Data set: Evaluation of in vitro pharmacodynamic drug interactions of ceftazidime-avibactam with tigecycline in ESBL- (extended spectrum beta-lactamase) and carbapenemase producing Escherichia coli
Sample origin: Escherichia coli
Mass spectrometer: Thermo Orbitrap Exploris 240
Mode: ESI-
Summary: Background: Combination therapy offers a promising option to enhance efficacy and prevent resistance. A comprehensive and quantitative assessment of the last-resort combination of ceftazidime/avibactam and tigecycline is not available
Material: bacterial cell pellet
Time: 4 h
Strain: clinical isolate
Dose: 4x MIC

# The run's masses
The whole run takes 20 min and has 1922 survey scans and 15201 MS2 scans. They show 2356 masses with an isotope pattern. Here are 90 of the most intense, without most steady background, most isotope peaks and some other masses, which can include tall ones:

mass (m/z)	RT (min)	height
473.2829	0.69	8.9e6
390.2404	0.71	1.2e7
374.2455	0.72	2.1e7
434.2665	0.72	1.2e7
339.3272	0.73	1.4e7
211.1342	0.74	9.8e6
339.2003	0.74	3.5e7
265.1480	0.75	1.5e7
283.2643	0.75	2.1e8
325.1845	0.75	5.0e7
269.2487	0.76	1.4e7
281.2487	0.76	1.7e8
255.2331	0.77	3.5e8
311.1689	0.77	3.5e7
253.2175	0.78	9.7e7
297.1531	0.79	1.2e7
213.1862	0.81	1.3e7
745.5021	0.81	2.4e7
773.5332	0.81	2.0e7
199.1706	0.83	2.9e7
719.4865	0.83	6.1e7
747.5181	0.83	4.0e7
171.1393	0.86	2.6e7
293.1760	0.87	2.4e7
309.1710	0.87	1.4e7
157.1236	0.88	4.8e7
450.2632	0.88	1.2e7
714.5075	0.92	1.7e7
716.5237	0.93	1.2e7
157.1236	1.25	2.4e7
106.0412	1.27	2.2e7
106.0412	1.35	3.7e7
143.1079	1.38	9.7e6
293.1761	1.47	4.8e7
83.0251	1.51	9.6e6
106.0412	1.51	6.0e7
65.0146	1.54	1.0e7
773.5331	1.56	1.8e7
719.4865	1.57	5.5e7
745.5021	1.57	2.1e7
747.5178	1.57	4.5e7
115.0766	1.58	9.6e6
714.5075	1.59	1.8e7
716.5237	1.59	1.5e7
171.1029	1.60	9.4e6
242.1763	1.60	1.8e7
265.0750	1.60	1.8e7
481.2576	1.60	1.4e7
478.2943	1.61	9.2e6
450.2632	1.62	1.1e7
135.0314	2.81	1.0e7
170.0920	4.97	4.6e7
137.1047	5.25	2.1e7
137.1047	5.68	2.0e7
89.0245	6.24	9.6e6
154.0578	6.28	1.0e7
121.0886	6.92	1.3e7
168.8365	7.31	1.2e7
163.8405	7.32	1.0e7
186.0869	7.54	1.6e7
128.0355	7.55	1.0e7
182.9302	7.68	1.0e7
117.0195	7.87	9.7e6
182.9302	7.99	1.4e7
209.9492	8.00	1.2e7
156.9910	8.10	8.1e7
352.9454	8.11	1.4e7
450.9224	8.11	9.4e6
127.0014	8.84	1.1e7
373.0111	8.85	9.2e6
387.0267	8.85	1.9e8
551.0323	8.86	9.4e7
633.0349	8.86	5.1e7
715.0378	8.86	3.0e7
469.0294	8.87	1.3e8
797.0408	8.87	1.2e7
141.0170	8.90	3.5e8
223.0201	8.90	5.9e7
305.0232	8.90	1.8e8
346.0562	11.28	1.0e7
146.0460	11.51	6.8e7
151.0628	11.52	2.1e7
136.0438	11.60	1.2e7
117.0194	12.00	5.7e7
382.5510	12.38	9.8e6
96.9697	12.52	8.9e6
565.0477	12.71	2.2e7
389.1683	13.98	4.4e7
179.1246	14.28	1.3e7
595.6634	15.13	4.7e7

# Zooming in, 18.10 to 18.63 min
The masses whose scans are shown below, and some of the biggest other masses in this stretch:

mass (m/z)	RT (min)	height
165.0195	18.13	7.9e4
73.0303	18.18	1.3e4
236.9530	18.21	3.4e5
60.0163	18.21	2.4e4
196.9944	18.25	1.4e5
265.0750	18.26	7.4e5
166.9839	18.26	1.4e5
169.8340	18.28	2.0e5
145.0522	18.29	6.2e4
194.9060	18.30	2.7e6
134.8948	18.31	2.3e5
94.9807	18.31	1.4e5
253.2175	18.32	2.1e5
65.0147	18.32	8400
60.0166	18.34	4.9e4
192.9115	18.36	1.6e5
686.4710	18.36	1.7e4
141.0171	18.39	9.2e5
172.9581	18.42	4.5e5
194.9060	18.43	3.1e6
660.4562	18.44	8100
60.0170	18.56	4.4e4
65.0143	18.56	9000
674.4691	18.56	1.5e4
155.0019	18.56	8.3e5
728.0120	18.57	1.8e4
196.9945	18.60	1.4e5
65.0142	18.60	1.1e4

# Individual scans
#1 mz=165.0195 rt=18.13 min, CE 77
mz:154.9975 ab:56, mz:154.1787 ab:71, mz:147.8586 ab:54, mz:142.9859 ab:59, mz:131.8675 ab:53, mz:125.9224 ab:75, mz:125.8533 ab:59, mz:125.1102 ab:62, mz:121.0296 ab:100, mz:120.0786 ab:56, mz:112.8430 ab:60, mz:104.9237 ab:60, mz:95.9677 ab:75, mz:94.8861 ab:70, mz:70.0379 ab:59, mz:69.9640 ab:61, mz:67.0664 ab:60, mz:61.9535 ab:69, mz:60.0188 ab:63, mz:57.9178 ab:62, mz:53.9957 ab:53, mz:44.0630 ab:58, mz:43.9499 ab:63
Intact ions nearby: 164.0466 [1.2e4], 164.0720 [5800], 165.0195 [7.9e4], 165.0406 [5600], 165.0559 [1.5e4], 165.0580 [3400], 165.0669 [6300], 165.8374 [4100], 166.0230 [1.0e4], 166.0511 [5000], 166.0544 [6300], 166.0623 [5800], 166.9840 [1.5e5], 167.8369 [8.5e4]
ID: Ion C8H5O4-, likely [M-H]- of C8H6O4; structure open. Some main peaks are unassigned, so the spectrum may be mixed.

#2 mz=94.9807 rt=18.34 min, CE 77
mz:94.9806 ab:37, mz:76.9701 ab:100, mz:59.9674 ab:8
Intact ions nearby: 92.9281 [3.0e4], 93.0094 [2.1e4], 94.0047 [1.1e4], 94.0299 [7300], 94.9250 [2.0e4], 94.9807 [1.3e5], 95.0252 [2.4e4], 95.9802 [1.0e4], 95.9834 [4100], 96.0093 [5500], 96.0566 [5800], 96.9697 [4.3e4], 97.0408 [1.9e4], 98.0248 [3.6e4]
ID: Ion CH3O3S-, likely [M-H]- of CH4O3S; structure open. This scan alone may not settle the call.
Chance of each structure for CH4O3S [M-H]-:
- Methanesulfonic acid, CS(=O)(=O)O: 0.29
- C=S(=O)(O)O: 0.05
- hydroxymethanesulfinic acid, O=S(O)CO: 0.03
- other: 0.63
Assigned peaks:
- 94.9806: CH3O3S- (precursor)
- 76.9701: CHO2S- (loss of H2O)

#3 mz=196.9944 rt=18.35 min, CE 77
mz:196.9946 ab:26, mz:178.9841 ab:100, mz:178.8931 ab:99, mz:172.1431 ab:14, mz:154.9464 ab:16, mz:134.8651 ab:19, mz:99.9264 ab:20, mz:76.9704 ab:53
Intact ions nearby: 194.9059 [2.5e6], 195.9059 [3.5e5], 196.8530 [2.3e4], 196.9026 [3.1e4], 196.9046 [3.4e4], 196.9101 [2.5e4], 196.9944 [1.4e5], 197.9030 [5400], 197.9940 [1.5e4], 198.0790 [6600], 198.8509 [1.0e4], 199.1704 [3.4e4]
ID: Reads as inorganic or metal-containing ion.

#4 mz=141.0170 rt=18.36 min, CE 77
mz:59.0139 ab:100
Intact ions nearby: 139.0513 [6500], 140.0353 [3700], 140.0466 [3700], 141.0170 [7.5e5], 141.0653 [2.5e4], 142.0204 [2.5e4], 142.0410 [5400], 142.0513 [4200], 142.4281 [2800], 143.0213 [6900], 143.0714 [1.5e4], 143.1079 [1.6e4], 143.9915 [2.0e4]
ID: Tentative composition C4H6NaO4-. Another ion of the same compound would help confirm this.
Assigned peaks:
- 59.0139: C2H3O2- (loss of C2H3NaO2)

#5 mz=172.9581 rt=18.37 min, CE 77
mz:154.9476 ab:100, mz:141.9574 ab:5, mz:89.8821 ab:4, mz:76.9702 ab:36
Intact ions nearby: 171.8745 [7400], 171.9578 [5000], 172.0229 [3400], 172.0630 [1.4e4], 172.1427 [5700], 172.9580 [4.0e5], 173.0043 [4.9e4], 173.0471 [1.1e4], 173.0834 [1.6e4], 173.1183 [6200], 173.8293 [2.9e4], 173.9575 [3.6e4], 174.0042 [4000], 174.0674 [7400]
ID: Reads as inorganic or metal-containing ion.

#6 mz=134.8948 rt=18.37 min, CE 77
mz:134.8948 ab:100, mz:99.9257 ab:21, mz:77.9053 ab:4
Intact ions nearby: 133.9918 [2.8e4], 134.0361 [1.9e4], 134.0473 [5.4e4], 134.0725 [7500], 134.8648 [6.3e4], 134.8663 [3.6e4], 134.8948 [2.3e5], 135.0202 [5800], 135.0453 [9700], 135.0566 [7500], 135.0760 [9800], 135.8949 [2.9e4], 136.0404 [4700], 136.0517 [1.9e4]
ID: Reads as inorganic or metal-containing ion. This scan alone may not settle the call.

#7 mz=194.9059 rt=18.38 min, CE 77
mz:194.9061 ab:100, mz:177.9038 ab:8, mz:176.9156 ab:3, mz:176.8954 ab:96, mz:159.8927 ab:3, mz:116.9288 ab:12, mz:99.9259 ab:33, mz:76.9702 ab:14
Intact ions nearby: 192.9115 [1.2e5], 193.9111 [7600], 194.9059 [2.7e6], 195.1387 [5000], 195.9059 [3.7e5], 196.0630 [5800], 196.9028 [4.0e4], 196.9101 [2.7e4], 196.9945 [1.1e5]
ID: Reads as inorganic or metal-containing ion.

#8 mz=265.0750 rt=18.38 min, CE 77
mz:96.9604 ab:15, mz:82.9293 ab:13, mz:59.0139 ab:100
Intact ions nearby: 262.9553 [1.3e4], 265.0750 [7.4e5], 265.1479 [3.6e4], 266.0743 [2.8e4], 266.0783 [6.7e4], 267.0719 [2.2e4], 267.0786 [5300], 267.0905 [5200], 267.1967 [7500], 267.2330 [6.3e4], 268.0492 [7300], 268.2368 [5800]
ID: Tentative composition C10H17O6S-.
Assigned peaks:
- 96.9604: HO4S-
- 59.0139: C2H3O2-

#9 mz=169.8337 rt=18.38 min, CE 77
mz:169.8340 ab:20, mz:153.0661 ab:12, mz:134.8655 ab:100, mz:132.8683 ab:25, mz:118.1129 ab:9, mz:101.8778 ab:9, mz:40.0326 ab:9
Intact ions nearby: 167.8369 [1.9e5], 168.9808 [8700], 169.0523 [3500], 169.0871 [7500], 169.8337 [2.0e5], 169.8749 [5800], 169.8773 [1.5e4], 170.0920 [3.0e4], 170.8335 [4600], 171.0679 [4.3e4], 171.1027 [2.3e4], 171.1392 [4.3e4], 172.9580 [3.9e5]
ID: Reads as inorganic or metal-containing ion.

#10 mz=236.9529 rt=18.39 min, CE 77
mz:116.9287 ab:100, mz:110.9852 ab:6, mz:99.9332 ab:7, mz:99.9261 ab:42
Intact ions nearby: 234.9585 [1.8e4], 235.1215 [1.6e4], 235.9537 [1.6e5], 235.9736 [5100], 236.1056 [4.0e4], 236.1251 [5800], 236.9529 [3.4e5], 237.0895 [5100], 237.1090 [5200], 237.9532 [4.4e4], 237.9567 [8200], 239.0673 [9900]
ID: Reads as inorganic or metal-containing ion. This scan alone may not settle the call.

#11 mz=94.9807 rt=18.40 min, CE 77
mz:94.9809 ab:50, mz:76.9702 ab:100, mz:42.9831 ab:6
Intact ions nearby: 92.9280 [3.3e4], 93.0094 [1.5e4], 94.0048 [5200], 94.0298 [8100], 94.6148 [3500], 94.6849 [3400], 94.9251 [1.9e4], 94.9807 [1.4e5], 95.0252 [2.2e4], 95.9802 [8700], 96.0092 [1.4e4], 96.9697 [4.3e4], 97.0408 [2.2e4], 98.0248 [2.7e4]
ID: Ion CH3O3S-, likely [M-H]- of CH4O3S; structure open. This scan alone may not settle the call.
Chance of each structure for CH4O3S [M-H]-:
- Methanesulfonic acid, CS(=O)(=O)O: 0.29
- C=S(=O)(O)O: 0.05
- hydroxymethanesulfinic acid, O=S(O)CO: 0.03
- other: 0.63
Assigned peaks:
- 94.9809: CH3O3S- (precursor)
- 76.9702: CHO2S- (loss of H2O)

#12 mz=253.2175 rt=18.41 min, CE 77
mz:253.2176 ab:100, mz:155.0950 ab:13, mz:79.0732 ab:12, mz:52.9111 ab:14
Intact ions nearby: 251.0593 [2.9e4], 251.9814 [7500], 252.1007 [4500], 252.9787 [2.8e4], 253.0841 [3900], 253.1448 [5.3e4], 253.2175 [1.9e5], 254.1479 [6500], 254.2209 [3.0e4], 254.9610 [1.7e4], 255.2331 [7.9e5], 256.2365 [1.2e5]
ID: The ion is C16H29O2-.

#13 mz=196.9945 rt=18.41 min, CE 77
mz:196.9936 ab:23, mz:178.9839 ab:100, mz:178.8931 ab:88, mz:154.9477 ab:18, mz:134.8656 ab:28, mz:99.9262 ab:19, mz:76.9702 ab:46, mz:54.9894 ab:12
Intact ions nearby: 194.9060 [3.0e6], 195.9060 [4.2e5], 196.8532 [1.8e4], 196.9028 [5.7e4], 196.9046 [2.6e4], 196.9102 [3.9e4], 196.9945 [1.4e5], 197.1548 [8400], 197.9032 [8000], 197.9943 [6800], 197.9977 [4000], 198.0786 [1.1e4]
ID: Reads as inorganic or metal-containing ion. The spectrum may be mixed.

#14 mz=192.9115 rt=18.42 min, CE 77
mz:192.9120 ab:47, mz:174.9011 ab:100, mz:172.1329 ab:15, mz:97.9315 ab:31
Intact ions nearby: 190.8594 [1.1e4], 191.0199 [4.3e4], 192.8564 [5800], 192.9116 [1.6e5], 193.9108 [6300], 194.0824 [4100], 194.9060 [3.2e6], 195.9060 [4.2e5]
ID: Reads as inorganic or metal-containing ion. This scan alone may not settle the call.

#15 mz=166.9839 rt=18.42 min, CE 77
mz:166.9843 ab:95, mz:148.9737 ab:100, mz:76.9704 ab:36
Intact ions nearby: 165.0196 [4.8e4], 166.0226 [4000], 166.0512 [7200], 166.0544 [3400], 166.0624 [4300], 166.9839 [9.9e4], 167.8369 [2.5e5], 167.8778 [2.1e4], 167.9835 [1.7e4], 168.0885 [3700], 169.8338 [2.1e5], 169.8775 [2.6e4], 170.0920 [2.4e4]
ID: Reads as inorganic or metal-containing ion.

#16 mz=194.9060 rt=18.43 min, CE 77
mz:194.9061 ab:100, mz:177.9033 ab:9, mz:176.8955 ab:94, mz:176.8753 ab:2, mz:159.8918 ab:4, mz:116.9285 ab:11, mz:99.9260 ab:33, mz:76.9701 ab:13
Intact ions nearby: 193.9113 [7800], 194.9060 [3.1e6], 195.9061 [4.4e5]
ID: Reads as inorganic or metal-containing ion.

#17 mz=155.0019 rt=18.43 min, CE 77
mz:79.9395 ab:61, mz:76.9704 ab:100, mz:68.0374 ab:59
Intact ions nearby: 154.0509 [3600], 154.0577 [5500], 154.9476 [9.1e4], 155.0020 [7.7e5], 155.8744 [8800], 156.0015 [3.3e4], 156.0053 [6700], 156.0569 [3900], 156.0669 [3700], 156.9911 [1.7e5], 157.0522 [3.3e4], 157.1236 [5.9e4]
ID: Tentative composition C3H7O5S-. This scan alone may not settle the call.

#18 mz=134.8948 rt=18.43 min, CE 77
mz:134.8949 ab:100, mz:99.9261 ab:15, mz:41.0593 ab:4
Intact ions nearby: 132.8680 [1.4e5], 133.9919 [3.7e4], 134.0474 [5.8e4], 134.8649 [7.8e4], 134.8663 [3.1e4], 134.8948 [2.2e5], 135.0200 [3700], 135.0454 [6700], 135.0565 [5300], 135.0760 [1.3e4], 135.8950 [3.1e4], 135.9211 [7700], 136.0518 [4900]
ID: Reads as inorganic or metal-containing ion. This scan alone may not settle the call.

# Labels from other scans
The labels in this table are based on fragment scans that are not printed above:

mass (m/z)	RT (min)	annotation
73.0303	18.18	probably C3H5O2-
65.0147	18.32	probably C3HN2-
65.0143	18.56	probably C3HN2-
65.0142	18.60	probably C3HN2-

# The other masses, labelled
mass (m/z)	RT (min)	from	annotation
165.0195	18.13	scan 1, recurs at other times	probably C8H6O4 [M-H]- (the spectrum may be mixed) (perhaps background, or a peak's tail)
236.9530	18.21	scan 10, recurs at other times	probably an inorganic or metal-containing ion (perhaps background, or a peak's tail)
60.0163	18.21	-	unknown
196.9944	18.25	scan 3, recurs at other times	probably an inorganic or metal-containing ion (perhaps background, or a peak's tail)
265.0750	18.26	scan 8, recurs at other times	tentatively C10H17O6S- (perhaps background, or a peak's tail)
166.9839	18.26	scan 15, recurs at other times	probably an inorganic or metal-containing ion (perhaps background, or a peak's tail)
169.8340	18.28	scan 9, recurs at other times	probably an inorganic or metal-containing ion (perhaps background, or a peak's tail)
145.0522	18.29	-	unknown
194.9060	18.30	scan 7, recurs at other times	probably an inorganic or metal-containing ion (perhaps background, or a peak's tail)
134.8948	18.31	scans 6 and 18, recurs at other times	probably an inorganic or metal-containing ion (perhaps background, or a peak's tail)
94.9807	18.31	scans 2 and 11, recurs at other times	probably CH4O3S [M-H]- (perhaps background, or a peak's tail)
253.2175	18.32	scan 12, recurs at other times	probably C16H29O2- (perhaps background, or a peak's tail)
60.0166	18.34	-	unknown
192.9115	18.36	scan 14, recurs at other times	probably an inorganic or metal-containing ion (perhaps background, or a peak's tail)
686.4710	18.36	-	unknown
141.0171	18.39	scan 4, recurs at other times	tentatively C4H6NaO4- (perhaps background, or a peak's tail)
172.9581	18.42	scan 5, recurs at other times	probably an inorganic or metal-containing ion (perhaps background, or a peak's tail)
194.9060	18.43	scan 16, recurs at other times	probably an inorganic or metal-containing ion (perhaps background, or a peak's tail)
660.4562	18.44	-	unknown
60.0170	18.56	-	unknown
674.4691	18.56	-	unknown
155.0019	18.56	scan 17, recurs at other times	tentatively C3H7O5S- (perhaps background, or a peak's tail)
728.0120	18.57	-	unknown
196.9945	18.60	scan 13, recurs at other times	probably an inorganic or metal-containing ion (perhaps background, or a peak's tail)